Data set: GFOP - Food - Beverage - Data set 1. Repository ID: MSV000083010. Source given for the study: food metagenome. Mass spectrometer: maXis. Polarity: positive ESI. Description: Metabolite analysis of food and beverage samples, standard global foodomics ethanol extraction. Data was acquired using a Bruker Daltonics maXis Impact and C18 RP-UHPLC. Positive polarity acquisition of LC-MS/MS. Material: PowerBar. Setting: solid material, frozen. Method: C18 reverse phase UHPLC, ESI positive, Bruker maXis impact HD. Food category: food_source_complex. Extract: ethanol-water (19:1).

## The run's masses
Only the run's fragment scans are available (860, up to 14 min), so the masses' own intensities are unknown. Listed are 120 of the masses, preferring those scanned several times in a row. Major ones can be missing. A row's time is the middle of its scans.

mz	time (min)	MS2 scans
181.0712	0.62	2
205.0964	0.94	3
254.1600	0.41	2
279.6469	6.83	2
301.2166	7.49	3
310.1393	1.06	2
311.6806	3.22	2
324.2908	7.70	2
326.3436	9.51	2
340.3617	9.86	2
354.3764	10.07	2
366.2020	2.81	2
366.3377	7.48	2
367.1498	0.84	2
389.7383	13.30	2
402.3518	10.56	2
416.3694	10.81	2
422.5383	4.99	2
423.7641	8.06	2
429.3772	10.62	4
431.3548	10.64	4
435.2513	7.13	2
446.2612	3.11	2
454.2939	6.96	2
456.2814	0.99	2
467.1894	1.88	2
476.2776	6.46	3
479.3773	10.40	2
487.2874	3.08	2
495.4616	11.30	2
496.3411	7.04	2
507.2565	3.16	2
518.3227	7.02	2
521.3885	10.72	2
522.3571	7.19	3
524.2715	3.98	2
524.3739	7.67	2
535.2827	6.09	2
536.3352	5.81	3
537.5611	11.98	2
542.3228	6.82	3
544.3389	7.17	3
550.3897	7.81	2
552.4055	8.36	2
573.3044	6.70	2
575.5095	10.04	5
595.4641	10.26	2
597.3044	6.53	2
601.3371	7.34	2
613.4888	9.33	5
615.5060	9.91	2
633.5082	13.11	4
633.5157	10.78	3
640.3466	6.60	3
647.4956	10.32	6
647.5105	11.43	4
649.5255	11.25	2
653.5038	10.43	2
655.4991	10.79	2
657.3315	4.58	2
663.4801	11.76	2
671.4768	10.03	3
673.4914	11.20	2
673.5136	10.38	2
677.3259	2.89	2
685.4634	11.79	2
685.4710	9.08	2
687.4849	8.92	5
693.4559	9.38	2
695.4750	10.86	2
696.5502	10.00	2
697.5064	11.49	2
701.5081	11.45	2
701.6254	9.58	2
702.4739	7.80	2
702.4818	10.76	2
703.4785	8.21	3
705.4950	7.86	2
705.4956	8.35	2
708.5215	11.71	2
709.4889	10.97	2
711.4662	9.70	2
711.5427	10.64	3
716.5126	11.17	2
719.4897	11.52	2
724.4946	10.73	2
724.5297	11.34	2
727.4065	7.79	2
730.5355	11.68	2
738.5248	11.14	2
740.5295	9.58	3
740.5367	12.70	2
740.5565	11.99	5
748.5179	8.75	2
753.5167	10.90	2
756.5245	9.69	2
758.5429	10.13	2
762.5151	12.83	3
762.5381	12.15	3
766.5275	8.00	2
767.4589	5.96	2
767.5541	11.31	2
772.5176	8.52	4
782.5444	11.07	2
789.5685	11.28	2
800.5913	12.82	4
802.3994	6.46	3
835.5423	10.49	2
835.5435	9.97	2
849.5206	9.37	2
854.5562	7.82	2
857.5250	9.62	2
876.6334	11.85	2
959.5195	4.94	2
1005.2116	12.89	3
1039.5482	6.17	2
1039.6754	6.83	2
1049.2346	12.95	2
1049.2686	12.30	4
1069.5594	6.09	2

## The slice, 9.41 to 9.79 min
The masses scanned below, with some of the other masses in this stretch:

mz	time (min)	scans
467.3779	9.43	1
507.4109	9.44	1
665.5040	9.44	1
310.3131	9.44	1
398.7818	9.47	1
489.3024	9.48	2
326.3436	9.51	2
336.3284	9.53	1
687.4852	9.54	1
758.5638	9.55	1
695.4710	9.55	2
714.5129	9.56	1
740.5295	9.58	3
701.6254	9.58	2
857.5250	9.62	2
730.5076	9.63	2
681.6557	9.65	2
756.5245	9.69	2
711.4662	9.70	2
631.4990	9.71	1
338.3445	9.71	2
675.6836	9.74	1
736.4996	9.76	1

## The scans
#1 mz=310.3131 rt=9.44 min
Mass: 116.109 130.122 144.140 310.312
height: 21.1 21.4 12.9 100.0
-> The ion is C20H40NO+.

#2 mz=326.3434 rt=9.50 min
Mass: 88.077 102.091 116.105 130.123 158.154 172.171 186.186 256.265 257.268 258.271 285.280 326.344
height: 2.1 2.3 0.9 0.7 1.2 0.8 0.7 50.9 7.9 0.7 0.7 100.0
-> Likely formula C21H43NO ([M+H]+, ion C21H44NO+). Likely class: Fatty Acyls.
Chance of each structure for C21H43NO [M+H]+:
amylamine-C16:0, CCCCCCCCCCCCCCCC(=O)NCCCCC 0.16
N-(3-methylbutyl)hexadecanamide, CCCCCCCCCCCCCCCC(=O)NCCC(C)C 0.10
CCCCCCCCCCCCCCCC(=O)NCC(C)CC (in silico) 0.06
none of these 0.68

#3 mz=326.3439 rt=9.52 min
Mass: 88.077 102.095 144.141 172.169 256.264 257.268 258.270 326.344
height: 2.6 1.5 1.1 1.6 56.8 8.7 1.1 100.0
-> Likely formula C21H43NO ([M+H]+, ion C21H44NO+). Likely class: Fatty Acyls.
Chance of each structure for C21H43NO [M+H]+:
amylamine-C16:0, CCCCCCCCCCCCCCCC(=O)NCCCCC 0.16
N-(3-methylbutyl)hexadecanamide, CCCCCCCCCCCCCCCC(=O)NCCC(C)C 0.10
CCCCCCCCCCCCCCCC(=O)NCC(C)CC (in silico) 0.06
none of these 0.68

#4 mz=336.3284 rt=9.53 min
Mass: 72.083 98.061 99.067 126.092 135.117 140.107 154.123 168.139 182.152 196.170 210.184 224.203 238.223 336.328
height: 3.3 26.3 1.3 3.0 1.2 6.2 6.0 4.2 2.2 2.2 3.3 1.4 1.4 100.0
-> A weak lead: FA 18:1 amide of pyrrolidine, C22H41NO, [M+H]+.

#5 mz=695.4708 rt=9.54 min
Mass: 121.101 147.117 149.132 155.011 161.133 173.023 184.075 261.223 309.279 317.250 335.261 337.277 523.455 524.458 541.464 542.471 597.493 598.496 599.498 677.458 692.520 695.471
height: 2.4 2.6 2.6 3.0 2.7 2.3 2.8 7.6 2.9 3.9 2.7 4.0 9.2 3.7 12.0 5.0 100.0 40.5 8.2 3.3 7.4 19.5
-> Likely formula C39H67O8P ([M+H]+, ion C39H68O8P+). Likely class: Glycerophospholipids.

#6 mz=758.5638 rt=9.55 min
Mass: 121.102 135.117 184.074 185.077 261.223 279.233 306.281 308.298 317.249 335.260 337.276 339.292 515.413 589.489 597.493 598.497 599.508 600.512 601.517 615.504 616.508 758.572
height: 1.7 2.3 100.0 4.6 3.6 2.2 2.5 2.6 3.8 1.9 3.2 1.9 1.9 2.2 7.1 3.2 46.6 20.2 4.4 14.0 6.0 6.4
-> Likely formula C42H80NO8P ([M+H]+, ion C42H81NO8P+). Likely class: Glycerophospholipids.

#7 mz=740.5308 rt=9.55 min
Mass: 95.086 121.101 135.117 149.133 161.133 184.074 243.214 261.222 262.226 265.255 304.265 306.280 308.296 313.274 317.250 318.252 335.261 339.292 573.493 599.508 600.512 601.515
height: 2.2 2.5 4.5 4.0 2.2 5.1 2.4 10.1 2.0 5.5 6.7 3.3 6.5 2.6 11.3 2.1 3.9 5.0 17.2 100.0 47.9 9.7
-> Mass differences fit C2H8NO4P to 599.508. The ion is C41H75NO8P+.

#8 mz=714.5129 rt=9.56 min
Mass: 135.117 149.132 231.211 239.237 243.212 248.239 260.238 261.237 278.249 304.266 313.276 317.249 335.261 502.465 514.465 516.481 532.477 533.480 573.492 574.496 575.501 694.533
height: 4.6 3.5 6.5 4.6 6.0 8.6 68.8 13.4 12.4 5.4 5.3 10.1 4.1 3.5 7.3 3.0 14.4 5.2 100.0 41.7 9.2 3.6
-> Mass differences fit C2H8NO4P to 573.492. Likely formula C39H72NO8P ([M+H]+, ion C39H73NO8P+). Likely class: Glycerophospholipids.

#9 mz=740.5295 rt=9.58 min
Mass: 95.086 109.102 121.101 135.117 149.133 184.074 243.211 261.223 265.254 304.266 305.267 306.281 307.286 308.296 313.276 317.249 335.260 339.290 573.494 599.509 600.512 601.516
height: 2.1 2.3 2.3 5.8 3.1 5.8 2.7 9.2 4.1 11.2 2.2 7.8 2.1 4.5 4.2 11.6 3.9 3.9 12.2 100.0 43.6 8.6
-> Mass differences fit C2H8NO4P to 599.509. The ion is C41H75NO8P+.

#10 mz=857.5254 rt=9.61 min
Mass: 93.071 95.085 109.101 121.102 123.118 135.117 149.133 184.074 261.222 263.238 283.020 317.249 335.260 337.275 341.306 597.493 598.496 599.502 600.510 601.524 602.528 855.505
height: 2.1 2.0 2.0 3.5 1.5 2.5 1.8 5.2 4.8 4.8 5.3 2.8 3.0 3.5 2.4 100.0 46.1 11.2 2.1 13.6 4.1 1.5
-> Probably PI 34:2, C43H79O13P, as [M+Na]+. A better scan would help confirm this.

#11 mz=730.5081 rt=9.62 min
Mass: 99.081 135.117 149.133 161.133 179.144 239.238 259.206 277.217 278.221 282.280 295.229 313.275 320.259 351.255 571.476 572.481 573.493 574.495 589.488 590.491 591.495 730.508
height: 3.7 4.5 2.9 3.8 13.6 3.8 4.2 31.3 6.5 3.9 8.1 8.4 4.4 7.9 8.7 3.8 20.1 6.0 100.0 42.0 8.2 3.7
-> Mass differences fit C2H8NO4P to 589.488. The ion is C39H73NO9P+. Likely class: Glycerophospholipids.

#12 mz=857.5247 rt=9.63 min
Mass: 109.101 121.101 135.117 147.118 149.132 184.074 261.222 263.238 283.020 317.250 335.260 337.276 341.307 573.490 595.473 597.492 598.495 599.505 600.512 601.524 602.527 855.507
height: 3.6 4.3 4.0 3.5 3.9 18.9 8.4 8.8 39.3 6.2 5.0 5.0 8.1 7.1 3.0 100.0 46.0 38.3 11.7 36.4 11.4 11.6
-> Probably PI 34:2, C43H79O13P, as [M+Na]+. A better scan would help confirm this.

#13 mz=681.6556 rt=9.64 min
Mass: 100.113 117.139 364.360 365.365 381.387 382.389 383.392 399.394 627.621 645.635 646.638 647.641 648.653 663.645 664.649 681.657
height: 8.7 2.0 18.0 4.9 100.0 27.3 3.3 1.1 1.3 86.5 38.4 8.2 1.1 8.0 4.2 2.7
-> Mass differences fit 2 H2O to 645.635. [M+H]+ of C42H84N2O4; a weak lead is CCCCCCC(O)CCCCCCCCCCC(=O)NCCCCCCNC(=O)CCCCCCCCCCC(O)CCCCCC or something close to it. Likely class: Fatty Acyls.

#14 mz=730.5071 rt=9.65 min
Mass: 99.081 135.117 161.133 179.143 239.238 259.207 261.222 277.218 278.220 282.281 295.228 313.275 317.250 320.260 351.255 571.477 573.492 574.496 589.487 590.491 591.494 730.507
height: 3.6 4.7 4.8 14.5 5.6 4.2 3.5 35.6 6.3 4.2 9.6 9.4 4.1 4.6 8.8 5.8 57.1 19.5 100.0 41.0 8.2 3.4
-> Mass differences fit C2H8NO4P to 589.487. A weak lead: PE 34:3;O, C39H72NO9P, [M+H]+. A better scan would help confirm this.

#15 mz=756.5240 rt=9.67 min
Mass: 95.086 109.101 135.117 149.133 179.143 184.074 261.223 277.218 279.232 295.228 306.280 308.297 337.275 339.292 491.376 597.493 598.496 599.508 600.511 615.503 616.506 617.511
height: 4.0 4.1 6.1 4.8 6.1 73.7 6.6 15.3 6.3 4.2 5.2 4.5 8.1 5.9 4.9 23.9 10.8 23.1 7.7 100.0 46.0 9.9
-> Mass differences fit C2H8NO4P to 615.503. The ion is C41H75NO9P+.

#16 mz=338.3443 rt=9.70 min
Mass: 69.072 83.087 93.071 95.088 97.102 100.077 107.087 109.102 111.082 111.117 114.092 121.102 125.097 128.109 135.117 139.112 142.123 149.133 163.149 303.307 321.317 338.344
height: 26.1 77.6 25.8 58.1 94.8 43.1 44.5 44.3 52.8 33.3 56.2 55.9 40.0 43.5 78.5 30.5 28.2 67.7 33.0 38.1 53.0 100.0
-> Mass differences fit NH3 to 321.317, H2O + NH3 to 303.307. A weak lead: FA 22:1 amide, C22H43NO, [M+H]+.

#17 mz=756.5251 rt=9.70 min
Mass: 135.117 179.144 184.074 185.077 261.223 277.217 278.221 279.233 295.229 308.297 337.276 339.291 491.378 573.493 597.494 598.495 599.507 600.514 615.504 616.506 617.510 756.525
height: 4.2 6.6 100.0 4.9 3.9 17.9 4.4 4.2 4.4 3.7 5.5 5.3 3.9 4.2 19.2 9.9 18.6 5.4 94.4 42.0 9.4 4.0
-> Mass differences fit C2H8NO4P to 615.504. The ion is C41H75NO9P+. Likely class: Glycerophospholipids. A better scan would help confirm this.

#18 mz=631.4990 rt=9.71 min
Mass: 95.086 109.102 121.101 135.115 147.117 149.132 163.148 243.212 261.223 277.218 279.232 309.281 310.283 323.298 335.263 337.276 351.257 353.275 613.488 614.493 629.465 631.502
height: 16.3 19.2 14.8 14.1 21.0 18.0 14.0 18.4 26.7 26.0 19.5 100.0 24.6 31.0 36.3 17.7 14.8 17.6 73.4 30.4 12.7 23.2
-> Mass differences fit H2O to 613.488. Ion formula probably C39H67O6+.

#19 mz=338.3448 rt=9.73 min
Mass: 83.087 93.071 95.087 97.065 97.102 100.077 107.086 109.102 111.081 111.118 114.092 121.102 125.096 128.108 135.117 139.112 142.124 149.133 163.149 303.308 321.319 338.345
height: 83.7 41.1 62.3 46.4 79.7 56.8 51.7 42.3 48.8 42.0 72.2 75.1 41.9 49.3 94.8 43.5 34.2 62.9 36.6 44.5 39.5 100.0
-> Mass differences fit NH3 to 321.319, H2O + NH3 to 303.308. A weak lead: FA 22:1 amide, C22H43NO, [M+H]+.

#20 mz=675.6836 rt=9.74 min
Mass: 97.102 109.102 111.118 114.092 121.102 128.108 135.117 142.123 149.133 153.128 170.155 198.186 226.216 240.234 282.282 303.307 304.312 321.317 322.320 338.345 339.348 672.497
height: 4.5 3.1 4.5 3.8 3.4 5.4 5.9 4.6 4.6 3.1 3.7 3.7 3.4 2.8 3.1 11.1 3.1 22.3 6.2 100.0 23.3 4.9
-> Elutes with scan 16, and together they fit one molecule, C22H43NO, as [M+H]+ there and [2M+H]+ here. So this ion is probably C44H87N2O2+.

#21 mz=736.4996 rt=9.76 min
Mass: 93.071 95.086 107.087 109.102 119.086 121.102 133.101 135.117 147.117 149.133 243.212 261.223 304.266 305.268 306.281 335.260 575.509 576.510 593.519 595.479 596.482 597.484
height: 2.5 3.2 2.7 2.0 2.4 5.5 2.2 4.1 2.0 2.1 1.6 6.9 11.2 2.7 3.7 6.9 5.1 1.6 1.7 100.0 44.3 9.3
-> Mass differences fit C2H8NO4P to 595.479. The ion is C41H71NO8P+.

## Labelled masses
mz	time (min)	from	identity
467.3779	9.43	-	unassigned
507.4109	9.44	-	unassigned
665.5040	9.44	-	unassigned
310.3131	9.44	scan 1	C20H40NO+
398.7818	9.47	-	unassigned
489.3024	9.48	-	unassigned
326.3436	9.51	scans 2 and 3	probably C21H43NO [M+H]+
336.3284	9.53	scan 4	tentatively FA 18:1 amide of pyrrolidine, C22H41NO [M+H]+, usually a lab contaminant
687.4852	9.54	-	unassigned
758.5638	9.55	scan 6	probably C42H80NO8P [M+H]+
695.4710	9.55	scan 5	probably C39H67O8P [M+H]+
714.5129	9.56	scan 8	probably C39H72NO8P [M+H]+
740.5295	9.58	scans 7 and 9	probably C41H75NO8P+
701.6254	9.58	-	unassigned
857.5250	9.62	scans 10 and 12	likely PI 34:2, C43H79O13P [M+Na]+
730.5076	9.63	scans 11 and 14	tentatively PE 34:3;O, C39H72NO9P [M+H]+
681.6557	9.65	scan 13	tentatively CCCCCCC(O)CCCCCCCCCCC(=O)NCCCCCCNC(=O)CCCCCCCCCCC(O)CCCCCC or an isomer, C42H84N2O4 [M+H]+, usually a lab contaminant
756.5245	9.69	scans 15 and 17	C41H75NO9P+
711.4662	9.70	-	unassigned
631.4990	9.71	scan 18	tentatively C39H67O6+
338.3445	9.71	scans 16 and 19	tentatively FA 22:1 amide, C22H43NO [M+H]+, usually a lab contaminant
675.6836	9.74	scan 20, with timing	probably [2M+H]+ of the molecule that gives 338.3445 (tentatively FA 22:1 amide), usually a lab contaminant
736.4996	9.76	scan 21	probably C41H71NO8P+

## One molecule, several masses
- At 9.71 min, 2 masses probably come from one molecule, tentatively FA 22:1 amide (C22H43NO), usually a lab contaminant: 338.3445 [M+H]+ and 675.6836 [2M+H]+.